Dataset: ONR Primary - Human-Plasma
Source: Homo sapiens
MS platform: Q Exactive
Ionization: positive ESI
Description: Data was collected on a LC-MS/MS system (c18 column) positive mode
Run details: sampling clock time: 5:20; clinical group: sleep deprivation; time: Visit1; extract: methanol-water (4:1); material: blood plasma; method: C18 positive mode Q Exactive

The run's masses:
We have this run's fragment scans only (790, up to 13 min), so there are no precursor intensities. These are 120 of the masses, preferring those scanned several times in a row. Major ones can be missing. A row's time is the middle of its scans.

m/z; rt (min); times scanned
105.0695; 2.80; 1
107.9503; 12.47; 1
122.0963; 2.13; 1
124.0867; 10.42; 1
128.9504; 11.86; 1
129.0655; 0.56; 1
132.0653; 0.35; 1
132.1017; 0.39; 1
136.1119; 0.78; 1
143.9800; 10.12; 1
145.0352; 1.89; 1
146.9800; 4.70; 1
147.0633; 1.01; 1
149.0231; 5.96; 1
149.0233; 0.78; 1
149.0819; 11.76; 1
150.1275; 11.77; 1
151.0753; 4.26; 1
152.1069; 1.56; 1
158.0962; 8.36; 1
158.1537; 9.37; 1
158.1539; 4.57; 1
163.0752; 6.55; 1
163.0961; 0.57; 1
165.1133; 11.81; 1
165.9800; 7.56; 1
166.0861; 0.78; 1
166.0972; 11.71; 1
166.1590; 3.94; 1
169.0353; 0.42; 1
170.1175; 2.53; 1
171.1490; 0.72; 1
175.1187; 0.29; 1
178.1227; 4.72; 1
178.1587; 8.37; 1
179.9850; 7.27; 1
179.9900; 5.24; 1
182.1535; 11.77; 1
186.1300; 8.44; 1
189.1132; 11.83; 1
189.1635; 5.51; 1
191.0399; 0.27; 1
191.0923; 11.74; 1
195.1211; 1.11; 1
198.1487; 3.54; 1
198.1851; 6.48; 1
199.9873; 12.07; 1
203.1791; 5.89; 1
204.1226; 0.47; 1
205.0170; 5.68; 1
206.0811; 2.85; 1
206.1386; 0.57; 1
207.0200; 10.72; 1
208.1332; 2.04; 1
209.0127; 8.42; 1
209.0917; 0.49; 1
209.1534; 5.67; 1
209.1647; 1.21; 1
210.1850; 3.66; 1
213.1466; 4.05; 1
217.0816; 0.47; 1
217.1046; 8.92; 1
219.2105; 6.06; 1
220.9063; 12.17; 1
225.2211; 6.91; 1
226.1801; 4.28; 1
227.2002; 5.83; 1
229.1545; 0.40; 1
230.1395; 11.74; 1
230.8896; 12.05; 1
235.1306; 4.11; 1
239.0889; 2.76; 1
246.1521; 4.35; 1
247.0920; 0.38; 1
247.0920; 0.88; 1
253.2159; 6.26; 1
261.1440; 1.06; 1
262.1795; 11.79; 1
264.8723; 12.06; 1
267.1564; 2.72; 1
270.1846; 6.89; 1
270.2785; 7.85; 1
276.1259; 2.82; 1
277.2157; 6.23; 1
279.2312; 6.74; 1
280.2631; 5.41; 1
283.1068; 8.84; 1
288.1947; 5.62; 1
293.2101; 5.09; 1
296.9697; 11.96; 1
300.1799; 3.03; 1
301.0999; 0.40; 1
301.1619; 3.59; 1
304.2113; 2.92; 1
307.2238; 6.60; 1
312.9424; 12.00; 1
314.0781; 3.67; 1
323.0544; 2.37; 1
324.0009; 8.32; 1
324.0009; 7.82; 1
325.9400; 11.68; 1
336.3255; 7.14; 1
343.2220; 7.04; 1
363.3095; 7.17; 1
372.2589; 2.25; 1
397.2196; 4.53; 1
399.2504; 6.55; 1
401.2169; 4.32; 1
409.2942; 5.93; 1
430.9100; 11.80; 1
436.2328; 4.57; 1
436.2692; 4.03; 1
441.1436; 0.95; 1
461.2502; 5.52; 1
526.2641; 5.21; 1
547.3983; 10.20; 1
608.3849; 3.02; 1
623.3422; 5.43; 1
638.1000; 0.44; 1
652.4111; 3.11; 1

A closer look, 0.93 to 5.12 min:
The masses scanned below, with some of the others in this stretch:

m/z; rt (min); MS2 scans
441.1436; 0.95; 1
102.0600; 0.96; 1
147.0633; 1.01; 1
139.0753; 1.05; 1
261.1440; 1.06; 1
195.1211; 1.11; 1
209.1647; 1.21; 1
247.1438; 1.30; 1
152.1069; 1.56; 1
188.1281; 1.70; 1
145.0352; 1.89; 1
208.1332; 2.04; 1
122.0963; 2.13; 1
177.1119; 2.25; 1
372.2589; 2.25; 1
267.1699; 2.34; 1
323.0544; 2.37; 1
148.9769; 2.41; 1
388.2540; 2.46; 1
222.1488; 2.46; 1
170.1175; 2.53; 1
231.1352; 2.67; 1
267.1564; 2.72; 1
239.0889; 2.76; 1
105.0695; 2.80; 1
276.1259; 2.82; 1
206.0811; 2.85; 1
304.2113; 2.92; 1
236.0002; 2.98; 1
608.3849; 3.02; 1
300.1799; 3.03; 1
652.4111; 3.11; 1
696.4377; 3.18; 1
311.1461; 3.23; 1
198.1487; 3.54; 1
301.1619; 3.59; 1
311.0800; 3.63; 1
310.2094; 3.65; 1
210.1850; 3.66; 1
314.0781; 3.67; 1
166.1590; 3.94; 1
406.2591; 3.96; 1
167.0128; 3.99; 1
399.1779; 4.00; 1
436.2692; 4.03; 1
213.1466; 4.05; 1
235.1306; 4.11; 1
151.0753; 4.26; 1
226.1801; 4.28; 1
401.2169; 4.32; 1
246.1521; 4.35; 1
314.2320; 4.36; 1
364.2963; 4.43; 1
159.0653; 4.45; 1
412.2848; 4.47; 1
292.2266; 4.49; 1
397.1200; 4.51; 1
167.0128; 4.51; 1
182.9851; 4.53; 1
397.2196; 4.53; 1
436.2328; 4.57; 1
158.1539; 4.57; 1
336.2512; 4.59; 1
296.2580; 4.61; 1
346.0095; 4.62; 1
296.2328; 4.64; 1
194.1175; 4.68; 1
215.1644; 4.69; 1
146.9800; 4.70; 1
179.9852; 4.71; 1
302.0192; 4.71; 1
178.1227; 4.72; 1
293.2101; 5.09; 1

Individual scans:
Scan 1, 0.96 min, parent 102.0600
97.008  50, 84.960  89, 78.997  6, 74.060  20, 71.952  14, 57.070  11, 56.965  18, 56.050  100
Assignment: No confident formula. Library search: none.

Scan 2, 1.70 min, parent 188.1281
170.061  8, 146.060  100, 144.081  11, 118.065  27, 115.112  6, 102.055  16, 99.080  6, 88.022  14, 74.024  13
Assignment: Best ion formula, uncertain: C9H18NO3+. This spectrum alone may not be enough to confirm it. Much of the strong signal is not assigned to this ion.

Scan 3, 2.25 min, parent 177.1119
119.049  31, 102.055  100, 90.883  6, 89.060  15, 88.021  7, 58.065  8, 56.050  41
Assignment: Best ion formula, uncertain: C8H17O4+. Much of the strong signal is not assigned to this ion.

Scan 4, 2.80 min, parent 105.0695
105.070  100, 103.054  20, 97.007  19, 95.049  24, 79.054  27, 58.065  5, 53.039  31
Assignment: The ion is C8H9+.

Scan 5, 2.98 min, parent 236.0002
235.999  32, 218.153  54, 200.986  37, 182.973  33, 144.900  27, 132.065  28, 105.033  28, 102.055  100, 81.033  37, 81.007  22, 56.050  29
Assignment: No confident formula. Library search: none.

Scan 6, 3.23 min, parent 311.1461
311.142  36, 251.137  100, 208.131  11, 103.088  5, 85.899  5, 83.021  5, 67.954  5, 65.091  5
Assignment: No confident formula. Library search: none.

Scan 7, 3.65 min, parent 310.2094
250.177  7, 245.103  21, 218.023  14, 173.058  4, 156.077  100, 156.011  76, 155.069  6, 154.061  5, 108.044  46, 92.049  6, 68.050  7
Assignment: By mass alone: 108.044 C6H6NO+, 92.049 C6H6N+, 68.050 C4H6N+. No confident formula. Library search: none.

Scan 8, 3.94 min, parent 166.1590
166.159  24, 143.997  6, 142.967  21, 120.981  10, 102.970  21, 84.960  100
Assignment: The ion is C11H20N+. Possibly formed in the source. Much of the strong signal is not assigned to this ion.

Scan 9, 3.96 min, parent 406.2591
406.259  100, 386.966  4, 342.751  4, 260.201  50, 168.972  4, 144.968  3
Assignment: Best ion formula, uncertain: C23H36NO5+. A better scan would help confirm this.
Fragment ions:
- m/z 260.201 C17H26NO+
- m/z 406.259 C23H36NO5+ (precursor)

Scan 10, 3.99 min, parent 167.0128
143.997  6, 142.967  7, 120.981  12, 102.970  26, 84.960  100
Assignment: Reads as inorganic or metal-containing ion.

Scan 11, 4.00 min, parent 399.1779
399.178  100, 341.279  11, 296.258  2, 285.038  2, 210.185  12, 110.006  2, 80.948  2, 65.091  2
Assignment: Best ion formula, uncertain: C21H28NaO6+. Another ion of the same compound would help confirm this.

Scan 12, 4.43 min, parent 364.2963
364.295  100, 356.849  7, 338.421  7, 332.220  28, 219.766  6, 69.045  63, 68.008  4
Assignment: Best ion formula, uncertain: C21H38N3O2+. A better scan would help confirm this.
Fragment ions:
- m/z 69.045 C3H5N2+
- m/z 364.295 C21H38N3O2+ (precursor)

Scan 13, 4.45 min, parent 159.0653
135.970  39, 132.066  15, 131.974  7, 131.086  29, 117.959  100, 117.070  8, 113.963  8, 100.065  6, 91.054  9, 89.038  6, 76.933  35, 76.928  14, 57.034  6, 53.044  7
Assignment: Reads as inorganic or metal-containing ion.

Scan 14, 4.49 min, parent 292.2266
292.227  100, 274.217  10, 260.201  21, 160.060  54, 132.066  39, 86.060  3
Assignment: The ion is C18H30NO2+. A better scan would help confirm this.

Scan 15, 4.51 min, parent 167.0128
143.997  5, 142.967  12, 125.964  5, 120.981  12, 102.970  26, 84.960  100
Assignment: Reads as inorganic or metal-containing ion.

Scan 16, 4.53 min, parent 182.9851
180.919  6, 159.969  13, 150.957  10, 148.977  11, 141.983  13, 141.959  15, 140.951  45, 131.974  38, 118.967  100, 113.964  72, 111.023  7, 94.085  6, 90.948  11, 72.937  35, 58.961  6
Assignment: Reads as inorganic or metal-containing ion.

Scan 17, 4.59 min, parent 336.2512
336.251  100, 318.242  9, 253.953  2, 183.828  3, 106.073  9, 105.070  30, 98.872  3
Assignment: Best ion formula, uncertain: C18H35NNaO3+. Another ion of the same compound would help confirm this.
Fragment ions:
- m/z 105.070 C8H9+
- m/z 336.251 C18H35NNaO3+ (precursor)

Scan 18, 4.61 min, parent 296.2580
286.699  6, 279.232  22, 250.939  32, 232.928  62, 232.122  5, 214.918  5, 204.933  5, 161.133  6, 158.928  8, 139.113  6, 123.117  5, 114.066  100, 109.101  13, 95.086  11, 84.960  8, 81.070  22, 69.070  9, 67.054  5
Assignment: Best ion formula, uncertain: C18H34NO2+. Another ion of the same compound would help confirm this.

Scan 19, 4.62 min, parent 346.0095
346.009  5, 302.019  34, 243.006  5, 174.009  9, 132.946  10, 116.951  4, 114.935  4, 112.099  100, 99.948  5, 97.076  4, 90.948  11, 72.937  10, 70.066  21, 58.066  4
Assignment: Probably not a sample metabolite as such: iron adduct ion, FeC10H14N2O8+.

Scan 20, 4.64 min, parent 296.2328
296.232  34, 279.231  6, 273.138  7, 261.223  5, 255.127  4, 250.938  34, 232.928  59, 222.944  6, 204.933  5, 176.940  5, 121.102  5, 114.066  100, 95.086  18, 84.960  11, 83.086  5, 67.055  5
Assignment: By mass alone: 121.102 C9H13+, 114.066 C4H8N3O+, 95.086 C7H11+, 67.055 C5H7+. No confident formula. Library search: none.

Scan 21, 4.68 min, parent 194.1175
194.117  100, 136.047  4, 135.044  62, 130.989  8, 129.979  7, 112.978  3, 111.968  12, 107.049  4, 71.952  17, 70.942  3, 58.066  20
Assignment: C11H16NO2+; most likely C11H16NO2 as [M]+. No structure assigned.
Possible structures for C11H16NO2 [M]+ (probability):
- (4-carboxyphenyl)methyl-trimethylazanium, C[N+](C)(C)Cc1ccc(C(=O)O)cc1 (48%)
- (3-carboxyphenyl)methyl-trimethylazanium, C[N+](C)(C)Cc1cccc(C(=O)O)c1 (3%)
- other (49%)
Fragment ions:
- m/z 58.066 C3H8N+
- m/z 107.049 C7H7O+ (C4H9NO lost)
- m/z 135.044 C8H7O2+ (C3H9N lost)
- m/z 194.117 C11H16NO2+ (precursor)

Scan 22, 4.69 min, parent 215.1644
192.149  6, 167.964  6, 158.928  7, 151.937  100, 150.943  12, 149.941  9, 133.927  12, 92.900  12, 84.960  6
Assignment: Reads as inorganic or metal-containing ion.

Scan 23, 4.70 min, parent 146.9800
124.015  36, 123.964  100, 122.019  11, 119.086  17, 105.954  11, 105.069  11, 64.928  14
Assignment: Reads as inorganic or metal-containing ion. A better scan would help confirm this.

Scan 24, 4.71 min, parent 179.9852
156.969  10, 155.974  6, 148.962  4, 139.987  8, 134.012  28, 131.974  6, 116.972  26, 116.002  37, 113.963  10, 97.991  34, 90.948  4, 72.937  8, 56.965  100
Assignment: Reads as inorganic or metal-containing ion.

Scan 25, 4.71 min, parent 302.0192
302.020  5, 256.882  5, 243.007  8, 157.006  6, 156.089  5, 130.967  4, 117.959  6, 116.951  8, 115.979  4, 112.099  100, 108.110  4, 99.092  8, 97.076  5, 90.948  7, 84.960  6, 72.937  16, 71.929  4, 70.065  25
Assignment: By mass alone: 99.092 C5H11N2+, 97.076 C5H9N2+, 70.065 C4H8N+. No confident formula. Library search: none.

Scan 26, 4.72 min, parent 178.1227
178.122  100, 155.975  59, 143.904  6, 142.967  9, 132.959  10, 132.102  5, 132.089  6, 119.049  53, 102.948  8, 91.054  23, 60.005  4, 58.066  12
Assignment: The ion is C11H16NO+.
Possible structures for C11H16NO [M]+ (probability):
- trimethyl(phenacyl)azanium, C[N+](C)(C)CC(=O)c1ccccc1 (23%)
- (3-formylphenyl)methyl-trimethylazanium, C[N+](C)(C)Cc1cccc(C=O)c1 (18%)
- (2-formylphenyl)methyl-trimethylazanium, C[N+](C)(C)Cc1ccccc1C=O (17%)
- (4-formylphenyl)methyl-trimethylazanium, C[N+](C)(C)Cc1ccc(C=O)cc1 (4%)
- other (38%)
Fragment ions:
- m/z 58.066 C3H8N+
- m/z 91.054 C7H7+ (C4H9NO lost)
- m/z 119.049 C8H7O+ (C3H9N lost)
- m/z 178.122 C11H16NO+ (precursor)

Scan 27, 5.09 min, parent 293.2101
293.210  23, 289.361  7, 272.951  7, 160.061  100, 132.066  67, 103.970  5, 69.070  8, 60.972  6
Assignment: By mass alone: 69.070 C5H9+. No confident formula. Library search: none.

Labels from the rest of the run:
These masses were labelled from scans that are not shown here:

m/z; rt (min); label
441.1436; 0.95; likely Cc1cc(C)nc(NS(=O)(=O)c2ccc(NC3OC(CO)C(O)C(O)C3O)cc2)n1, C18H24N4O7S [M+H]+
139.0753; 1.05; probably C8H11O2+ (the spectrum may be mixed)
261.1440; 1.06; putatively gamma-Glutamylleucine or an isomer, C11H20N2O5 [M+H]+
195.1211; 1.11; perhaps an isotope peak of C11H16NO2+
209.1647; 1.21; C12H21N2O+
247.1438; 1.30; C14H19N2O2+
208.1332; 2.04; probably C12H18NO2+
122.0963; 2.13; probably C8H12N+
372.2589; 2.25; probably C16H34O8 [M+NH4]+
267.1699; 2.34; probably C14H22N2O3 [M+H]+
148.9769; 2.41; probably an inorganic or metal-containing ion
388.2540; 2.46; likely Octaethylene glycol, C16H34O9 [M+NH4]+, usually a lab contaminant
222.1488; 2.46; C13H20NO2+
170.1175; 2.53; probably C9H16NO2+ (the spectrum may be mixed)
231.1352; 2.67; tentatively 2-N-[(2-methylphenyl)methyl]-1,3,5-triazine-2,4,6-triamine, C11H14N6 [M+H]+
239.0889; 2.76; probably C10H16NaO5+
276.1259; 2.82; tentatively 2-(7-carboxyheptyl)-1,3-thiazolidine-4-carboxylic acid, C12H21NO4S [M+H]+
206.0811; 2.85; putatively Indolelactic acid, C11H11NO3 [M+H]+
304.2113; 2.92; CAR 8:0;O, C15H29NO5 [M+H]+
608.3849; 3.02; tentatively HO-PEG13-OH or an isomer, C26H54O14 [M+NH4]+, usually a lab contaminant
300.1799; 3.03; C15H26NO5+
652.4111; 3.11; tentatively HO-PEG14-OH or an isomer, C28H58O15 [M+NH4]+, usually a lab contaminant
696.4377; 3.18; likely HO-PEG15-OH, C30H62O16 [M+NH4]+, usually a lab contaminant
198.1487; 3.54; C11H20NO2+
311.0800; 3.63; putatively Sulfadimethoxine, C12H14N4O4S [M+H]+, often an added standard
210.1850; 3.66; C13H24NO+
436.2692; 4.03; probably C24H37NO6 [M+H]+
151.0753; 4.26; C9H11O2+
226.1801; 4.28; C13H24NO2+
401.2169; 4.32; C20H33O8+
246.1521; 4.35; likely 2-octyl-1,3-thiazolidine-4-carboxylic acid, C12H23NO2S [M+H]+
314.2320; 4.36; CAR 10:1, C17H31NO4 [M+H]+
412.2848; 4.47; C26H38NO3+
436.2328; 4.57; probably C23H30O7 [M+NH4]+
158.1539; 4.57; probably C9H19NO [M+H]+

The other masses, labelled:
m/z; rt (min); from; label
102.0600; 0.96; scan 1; unknown
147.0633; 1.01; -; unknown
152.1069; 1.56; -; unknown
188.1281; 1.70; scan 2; tentatively C9H18NO3+ (the spectrum may be mixed)
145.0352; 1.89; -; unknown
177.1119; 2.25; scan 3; tentatively C8H17O4+ (the spectrum may be mixed)
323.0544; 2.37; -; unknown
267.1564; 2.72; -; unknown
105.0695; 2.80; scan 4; probably C8H9+
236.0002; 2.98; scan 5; unknown
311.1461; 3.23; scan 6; unknown
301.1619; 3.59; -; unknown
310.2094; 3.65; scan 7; unknown
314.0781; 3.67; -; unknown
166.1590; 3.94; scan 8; probably C11H20N+ (the spectrum may be mixed)
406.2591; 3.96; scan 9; tentatively C23H36NO5+
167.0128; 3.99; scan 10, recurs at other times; probably an inorganic or metal-containing ion (perhaps background, or a peak's tail)
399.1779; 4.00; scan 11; tentatively C21H28NaO6+
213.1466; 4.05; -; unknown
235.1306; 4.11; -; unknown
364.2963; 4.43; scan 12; tentatively C21H38N3O2+
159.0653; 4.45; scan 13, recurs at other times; probably an inorganic or metal-containing ion (perhaps background, or a peak's tail)
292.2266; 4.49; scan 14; probably C18H30NO2+
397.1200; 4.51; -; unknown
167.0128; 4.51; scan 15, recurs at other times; probably an inorganic or metal-containing ion (perhaps background, or a peak's tail)
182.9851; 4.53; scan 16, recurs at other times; probably an inorganic or metal-containing ion (perhaps background, or a peak's tail)
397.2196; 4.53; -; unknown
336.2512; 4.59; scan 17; tentatively C18H35NNaO3+
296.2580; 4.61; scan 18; tentatively C18H34NO2+
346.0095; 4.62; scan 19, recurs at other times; probably an iron adduct ion (perhaps background, or a peak's tail)
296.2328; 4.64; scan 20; unknown
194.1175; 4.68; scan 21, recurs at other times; probably C11H16NO2 [M]+ (perhaps background, or a peak's tail)
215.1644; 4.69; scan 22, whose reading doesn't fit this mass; unknown
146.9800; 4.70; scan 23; probably an inorganic or metal-containing ion
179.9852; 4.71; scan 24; probably an inorganic or metal-containing ion
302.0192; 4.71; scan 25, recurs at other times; unknown (perhaps background, or a peak's tail)
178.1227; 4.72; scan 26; C11H16NO+
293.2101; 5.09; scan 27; unknown